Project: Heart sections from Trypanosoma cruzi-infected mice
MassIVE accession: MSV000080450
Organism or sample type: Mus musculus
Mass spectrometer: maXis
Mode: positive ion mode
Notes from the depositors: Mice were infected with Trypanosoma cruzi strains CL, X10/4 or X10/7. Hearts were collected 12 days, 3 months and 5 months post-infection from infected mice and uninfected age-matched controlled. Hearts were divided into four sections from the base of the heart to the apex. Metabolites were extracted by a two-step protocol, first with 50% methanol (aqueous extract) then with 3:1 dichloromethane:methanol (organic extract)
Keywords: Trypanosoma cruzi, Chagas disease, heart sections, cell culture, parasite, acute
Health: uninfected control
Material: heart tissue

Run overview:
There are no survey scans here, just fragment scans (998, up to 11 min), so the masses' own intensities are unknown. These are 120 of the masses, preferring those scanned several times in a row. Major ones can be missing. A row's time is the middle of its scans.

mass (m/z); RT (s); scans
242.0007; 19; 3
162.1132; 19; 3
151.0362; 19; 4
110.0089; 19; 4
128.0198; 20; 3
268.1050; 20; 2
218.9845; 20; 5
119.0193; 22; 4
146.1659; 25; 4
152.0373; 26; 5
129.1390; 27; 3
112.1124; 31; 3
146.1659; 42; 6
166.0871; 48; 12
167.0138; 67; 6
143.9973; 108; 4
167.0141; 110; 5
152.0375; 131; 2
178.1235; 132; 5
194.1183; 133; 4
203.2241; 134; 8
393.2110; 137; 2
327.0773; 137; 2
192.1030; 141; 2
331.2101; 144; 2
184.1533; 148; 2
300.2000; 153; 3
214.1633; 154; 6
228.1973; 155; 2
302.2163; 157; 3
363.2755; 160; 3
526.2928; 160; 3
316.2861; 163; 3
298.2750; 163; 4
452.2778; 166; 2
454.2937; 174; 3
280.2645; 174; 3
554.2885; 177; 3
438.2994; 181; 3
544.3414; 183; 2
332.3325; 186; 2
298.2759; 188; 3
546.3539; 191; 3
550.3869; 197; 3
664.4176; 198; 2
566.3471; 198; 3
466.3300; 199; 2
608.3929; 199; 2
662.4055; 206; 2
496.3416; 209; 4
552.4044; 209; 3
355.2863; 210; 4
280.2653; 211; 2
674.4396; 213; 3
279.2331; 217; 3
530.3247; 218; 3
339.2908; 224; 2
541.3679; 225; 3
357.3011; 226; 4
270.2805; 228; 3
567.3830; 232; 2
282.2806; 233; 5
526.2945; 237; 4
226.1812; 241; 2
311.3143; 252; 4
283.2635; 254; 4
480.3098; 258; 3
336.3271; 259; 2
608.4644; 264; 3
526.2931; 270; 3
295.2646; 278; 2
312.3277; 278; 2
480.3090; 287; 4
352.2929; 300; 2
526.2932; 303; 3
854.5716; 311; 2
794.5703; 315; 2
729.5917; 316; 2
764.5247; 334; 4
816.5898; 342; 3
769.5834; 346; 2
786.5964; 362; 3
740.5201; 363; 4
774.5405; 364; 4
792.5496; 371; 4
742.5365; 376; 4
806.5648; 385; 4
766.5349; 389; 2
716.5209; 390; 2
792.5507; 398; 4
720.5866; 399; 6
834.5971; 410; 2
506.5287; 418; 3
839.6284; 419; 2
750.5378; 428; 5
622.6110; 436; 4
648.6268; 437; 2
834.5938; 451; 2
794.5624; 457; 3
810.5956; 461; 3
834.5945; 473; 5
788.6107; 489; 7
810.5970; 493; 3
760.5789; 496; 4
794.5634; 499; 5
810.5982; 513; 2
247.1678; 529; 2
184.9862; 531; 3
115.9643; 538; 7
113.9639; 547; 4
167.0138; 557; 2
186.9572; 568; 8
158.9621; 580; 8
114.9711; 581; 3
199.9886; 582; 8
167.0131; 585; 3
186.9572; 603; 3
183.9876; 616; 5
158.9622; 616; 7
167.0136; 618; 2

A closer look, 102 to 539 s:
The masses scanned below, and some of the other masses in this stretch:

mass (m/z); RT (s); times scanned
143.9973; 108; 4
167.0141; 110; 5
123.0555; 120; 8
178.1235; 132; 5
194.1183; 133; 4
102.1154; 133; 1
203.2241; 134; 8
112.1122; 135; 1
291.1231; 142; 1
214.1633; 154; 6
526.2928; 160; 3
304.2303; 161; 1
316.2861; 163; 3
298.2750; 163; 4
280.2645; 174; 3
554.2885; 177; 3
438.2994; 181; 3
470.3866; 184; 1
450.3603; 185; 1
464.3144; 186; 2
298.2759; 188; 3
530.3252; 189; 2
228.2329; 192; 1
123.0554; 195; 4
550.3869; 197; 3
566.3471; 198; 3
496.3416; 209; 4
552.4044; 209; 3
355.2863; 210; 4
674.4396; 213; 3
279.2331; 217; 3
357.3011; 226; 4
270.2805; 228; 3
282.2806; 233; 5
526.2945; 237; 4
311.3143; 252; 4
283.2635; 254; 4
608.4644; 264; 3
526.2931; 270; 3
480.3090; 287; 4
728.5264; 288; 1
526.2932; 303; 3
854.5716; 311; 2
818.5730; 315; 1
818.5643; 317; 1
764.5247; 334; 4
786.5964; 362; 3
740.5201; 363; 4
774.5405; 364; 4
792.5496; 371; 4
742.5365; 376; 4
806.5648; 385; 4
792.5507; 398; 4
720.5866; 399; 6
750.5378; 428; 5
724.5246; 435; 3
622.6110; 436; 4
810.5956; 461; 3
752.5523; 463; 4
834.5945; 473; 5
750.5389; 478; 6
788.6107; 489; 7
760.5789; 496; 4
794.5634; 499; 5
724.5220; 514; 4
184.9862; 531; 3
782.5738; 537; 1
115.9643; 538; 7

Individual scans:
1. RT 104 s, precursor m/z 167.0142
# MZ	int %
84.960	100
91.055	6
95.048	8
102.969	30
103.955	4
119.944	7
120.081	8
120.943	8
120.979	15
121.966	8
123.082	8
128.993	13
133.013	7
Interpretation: Reads as inorganic or metal-containing ion. Estimated probability 0.80.

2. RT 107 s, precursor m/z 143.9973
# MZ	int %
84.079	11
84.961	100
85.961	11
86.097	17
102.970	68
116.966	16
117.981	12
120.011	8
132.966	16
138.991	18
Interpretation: Reads as inorganic or metal-containing ion. Estimated probability 0.80.

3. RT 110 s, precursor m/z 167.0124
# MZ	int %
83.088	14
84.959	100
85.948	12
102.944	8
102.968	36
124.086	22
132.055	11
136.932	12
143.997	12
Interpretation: Reads as inorganic or metal-containing ion. Estimated probability 0.80.

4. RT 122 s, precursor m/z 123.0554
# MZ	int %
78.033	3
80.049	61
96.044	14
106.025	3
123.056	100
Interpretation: Likely Nicotinamide, NC(=O)c1cccnc1 (C6H6N2O, [M+H]+). Estimated probability 0.89. Class: Pyridines and derivatives.
Possible structures for C6H6N2O [M+H]+ (probability):
89% Nicotinamide, NC(=O)c1cccnc1
11% other
Peak formulas, by exact mass:
123.056: precursor
96.044: C5H6NO+ (loss of HCN)
80.049: C5H6N+ (loss of HNCO)
78.033: C5H4N+ (loss of CH3NO)

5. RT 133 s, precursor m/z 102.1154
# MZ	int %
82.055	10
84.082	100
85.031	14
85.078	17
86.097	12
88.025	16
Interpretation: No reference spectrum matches. Formula: undetermined. Fragments with one fitting formula: 86.097 C5H12N+.

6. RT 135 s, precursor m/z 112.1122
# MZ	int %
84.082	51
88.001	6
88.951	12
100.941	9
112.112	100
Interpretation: The ion is C7H14N+. Possibly formed in the source. Estimated probability 0.95.
Peak formulas, by exact mass:
112.112: precursor
84.082: C5H10N+ (loss of C2H4)

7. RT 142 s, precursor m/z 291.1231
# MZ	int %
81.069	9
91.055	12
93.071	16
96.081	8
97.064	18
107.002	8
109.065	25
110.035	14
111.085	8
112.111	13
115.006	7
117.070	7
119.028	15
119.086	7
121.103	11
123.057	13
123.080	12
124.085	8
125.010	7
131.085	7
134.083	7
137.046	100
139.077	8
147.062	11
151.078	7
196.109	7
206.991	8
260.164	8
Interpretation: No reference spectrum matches. Formula: undetermined. Fragments with one fitting formula: 121.103 C9H13+, 112.111 C7H14N+, 93.071 C7H9+.

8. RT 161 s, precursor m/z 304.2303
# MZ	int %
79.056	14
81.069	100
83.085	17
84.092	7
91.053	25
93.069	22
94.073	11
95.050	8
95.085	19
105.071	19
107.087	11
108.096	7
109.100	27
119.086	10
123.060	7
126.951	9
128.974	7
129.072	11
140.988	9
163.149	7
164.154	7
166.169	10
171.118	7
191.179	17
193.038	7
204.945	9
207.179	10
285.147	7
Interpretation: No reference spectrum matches. Ranked ion formulas (unconfirmed): C19H30NO2+ 0.25; C16H34NO2S+ 0.21. Fragments with one fitting formula: 163.149 C12H19+, 107.087 C8H11+, 83.085 C6H11+, 79.056 C6H7+.

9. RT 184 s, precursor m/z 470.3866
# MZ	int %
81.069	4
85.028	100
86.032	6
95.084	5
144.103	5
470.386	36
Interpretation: The ion is C27H52NO5+. Estimated probability 0.96. Class: Fatty Acyls.
Peak formulas, by exact mass:
470.386: precursor
144.103: C7H14NO2+
95.084: C7H11+
85.028: C4H5O2+
81.069: C6H9+

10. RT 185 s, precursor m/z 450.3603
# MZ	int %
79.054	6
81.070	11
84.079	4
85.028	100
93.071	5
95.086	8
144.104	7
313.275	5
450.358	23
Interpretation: The ion is C27H48NO4+. Estimated probability 1.00. Class: Fatty Acyls.
Peak formulas, by exact mass:
450.358: precursor
313.275: C19H37O3+ (loss of C8H11NO)
95.086: C7H11+
93.071: C7H9+
85.028: C4H5O2+
84.079: C5H10N+
81.070: C6H9+
79.054: C6H7+

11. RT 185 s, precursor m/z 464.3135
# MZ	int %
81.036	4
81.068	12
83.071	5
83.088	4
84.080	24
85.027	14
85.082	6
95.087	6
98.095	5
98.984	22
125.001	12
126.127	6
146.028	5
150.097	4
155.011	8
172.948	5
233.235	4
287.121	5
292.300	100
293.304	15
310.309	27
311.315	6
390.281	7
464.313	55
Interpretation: Level 3: C23H46NO6P | [M+H]+ | LPE O-18:2 or isomer. Belongs to ether lysophosphatidylethanolamine.
Peak formulas, by exact mass:
464.313: precursor
310.309: C20H40NO+ (loss of C3H7O5P)
292.300: C20H38N+ (loss of C3H9O6P)
98.984: H4O4P+
95.087: C7H11+
84.080: C5H10N+
81.068: C6H9+

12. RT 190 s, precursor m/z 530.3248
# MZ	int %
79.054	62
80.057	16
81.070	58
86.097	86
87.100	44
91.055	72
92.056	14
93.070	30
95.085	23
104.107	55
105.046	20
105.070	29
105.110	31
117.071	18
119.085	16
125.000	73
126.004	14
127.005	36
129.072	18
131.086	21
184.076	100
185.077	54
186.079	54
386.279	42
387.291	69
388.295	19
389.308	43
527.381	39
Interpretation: Tentative composition C27H49NO7P+. Estimated probability 0.77. Class: Glycerophospholipids.
Peak formulas, by exact mass:
389.308: C25H41O3+ (loss of C2H8NO4P)
387.291: C25H39O3+
386.279: C21H41NO3P+ (loss of C6H8O4)
131.086: C10H11+
119.085: C9H11+
117.071: C9H9+
105.070: C8H9+
104.107: C5H14NO+
95.085: C7H11+
93.070: C7H9+
91.055: C7H7+
86.097: C5H12N+
81.070: C6H9+
79.054: C6H7+

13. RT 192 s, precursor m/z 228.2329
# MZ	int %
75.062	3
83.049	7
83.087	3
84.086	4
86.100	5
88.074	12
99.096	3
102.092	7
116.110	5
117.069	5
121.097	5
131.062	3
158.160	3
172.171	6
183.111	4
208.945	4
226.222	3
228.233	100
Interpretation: The ion is C14H30NO+. This scan alone may not settle the call.

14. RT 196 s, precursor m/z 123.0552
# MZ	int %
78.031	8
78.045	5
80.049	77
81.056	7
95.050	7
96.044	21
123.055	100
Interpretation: Likely Nicotinamide, NC(=O)c1cccnc1 (C6H6N2O, [M+H]+). Estimated probability 0.89. Class: Pyridines and derivatives.
Possible structures for C6H6N2O [M+H]+ (probability):
89% Nicotinamide, NC(=O)c1cccnc1
11% other
Peak formulas, by exact mass:
123.055: precursor
96.044: C5H6NO+ (loss of HCN)
80.049: C5H6N+ (loss of HNCO)

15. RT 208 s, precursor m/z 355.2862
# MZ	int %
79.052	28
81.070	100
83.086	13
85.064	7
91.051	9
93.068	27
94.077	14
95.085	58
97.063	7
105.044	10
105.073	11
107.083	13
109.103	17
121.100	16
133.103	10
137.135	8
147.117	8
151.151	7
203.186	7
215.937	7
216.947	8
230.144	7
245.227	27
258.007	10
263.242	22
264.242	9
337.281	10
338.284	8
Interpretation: The ion is C21H39O4+. Estimated probability 0.98. Class: Fatty Acyls.
Peak formulas, by exact mass:
245.227: C18H29+
147.117: C11H15+
121.100: C9H13+
97.063: C6H9O+
95.085: C7H11+
93.068: C7H9+
85.064: C5H9O+
83.086: C6H11+
81.070: C6H9+

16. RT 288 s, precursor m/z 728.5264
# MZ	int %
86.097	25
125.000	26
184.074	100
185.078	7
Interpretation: C40H75NO8P+; most likely C40H74NO8P as [M+H]+. No structure assigned. Estimated probability 0.94. Class: Glycerophospholipids.
Peak formulas, by exact mass:
86.097: C5H12N+

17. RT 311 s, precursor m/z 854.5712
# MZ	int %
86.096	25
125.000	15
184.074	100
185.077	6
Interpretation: PC 42:10, C50H80NO8P, [M+H]+; phosphatidylcholine by its class-specific fragments.
Peak formulas, by exact mass:
86.096: C5H12N+

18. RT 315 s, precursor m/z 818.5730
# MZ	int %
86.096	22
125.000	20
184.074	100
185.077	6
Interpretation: The ion is C47H81NO8P+. Estimated probability 0.94. Class: Glycerophospholipids.
Peak formulas, by exact mass:
86.096: C5H12N+

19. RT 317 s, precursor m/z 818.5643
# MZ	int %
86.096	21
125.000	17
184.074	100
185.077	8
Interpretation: The ion is C47H81NO8P+. Estimated probability 0.90. Class: Glycerophospholipids. This scan alone may not settle the call.
Peak formulas, by exact mass:
86.096: C5H12N+

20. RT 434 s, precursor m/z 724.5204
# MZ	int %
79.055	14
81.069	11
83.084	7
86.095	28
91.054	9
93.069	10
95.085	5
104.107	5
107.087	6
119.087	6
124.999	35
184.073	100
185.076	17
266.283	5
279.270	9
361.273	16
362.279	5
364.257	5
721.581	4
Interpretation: Tentative composition C41H75NO7P+.
Peak formulas, by exact mass:
364.257: C18H39NO4P+
361.273: C23H37O3+
279.270: C19H35O+
266.283: C18H36N+
119.087: C9H11+
107.087: C8H11+
104.107: C5H14NO+
95.085: C7H11+
93.069: C7H9+
91.054: C7H7+
86.095: C5H12N+
83.084: C6H11+
81.069: C6H9+
79.055: C6H7+

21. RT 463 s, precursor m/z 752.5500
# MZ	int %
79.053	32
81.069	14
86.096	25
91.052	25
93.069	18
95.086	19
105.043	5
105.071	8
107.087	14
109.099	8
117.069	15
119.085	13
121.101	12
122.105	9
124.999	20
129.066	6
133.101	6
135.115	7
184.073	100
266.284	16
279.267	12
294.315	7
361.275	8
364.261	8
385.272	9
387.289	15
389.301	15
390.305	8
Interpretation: Tentative composition C43H79NO7P+. This scan alone may not settle the call. Estimated probability 0.67.
Peak formulas, by exact mass:
389.301: C25H41O3+
387.289: C25H39O3+
361.275: C23H37O3+
294.315: C20H40N+
279.267: C19H35O+
266.284: C18H36N+
135.115: C10H15+
133.101: C10H13+
121.101: C9H13+
119.085: C9H11+
117.069: C9H9+
109.099: C8H13+
107.087: C8H11+
105.071: C8H9+
95.086: C7H11+
93.069: C7H9+
86.096: C5H12N+
81.069: C6H9+
79.053: C6H7+

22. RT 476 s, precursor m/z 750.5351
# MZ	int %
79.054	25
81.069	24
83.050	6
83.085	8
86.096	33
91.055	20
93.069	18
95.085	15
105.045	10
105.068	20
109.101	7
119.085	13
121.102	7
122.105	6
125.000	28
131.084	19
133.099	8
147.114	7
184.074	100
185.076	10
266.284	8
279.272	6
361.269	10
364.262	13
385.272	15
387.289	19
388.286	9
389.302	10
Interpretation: Tentative composition C43H77NO7P+.
Peak formulas, by exact mass:
389.302: C25H41O3+
388.286: C24H38NO3+
387.289: C25H39O3+
266.284: C18H36N+
131.084: C10H11+
121.102: C9H13+
119.085: C9H11+
109.101: C8H13+
105.068: C8H9+
95.085: C7H11+
93.069: C7H9+
91.055: C7H7+
86.096: C5H12N+
83.085: C6H11+
83.050: C5H7O+
81.069: C6H9+
79.054: C6H7+

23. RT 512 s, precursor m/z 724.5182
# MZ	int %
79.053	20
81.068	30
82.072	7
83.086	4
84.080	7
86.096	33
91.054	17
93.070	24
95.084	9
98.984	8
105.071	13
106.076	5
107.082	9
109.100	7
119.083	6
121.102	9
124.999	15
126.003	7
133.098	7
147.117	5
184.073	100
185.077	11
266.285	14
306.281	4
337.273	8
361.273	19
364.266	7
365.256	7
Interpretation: Tentative composition C41H75NO7P+.
Peak formulas, by exact mass:
361.273: C23H37O3+
337.273: C21H37O3+
306.281: C20H36NO+
266.285: C18H36N+
147.117: C11H15+
121.102: C9H13+
109.100: C8H13+
105.071: C8H9+
98.984: H4O4P+
95.084: C7H11+
93.070: C7H9+
91.054: C7H7+
86.096: C5H12N+
84.080: C5H10N+
83.086: C6H11+
81.068: C6H9+
79.053: C6H7+

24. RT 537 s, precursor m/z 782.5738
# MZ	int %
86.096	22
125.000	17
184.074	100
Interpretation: Tentative composition C42H82NNaO8P+. Estimated probability 0.89. Class: Glycerophospholipids. This ion alone may not settle the call.
Peak formulas, by exact mass:
86.096: C5H12N+

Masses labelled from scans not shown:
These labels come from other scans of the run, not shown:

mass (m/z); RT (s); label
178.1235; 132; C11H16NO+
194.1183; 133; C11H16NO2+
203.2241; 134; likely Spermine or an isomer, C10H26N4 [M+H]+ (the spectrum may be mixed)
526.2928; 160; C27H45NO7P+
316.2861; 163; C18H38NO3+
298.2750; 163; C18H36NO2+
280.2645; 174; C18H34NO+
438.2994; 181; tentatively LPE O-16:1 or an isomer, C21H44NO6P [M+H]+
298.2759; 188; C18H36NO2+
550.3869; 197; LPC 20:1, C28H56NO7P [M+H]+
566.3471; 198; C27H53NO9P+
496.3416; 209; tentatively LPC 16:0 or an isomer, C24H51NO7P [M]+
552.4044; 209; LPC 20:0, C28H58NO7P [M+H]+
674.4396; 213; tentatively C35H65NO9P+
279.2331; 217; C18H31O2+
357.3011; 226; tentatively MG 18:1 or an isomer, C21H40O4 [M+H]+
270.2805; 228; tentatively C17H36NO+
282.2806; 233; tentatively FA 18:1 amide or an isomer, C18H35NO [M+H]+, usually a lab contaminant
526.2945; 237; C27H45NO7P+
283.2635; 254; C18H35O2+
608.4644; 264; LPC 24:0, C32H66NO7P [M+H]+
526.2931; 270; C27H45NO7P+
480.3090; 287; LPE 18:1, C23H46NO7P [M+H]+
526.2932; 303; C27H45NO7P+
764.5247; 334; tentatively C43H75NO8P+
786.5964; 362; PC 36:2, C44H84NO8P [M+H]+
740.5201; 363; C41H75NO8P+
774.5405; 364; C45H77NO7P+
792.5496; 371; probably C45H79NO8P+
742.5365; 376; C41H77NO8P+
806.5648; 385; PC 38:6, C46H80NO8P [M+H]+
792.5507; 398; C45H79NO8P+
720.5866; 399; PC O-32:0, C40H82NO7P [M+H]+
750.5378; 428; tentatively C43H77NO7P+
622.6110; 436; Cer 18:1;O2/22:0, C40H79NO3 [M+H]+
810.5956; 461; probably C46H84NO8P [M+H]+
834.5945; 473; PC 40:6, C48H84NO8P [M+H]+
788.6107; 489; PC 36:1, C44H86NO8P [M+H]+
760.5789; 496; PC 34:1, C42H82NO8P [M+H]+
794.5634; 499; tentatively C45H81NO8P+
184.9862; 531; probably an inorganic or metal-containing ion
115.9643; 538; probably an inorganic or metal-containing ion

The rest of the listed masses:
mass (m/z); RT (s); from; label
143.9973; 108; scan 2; probably an inorganic or metal-containing ion
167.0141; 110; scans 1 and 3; probably an inorganic or metal-containing ion
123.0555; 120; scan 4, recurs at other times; likely Nicotinamide, C6H6N2O [M+H]+ (perhaps background, or a peak's tail)
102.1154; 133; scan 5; unknown
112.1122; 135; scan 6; C7H14N+
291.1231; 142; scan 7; unknown
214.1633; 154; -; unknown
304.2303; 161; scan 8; unknown
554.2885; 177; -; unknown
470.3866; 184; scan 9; C27H52NO5+
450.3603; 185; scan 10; C27H48NO4+
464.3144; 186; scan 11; tentatively LPE O-18:2 or an isomer, C23H46NO6P [M+H]+
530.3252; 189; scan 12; tentatively C27H49NO7P+
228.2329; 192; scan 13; probably C14H30NO+
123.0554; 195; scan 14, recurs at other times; likely Nicotinamide, C6H6N2O [M+H]+ (perhaps background, or a peak's tail)
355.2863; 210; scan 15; C21H39O4+
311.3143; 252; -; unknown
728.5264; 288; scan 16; probably C40H74NO8P [M+H]+
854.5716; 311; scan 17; PC 42:10, C50H80NO8P [M+H]+
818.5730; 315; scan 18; C47H81NO8P+
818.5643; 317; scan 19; probably C47H81NO8P+
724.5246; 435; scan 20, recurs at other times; tentatively C41H75NO7P+ (perhaps background, or a peak's tail)
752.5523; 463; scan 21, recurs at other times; tentatively C43H79NO7P+ (perhaps background, or a peak's tail)
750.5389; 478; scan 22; tentatively C43H77NO7P+
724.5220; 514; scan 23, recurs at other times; tentatively C41H75NO7P+ (perhaps background, or a peak's tail)
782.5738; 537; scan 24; tentatively C42H82NNaO8P+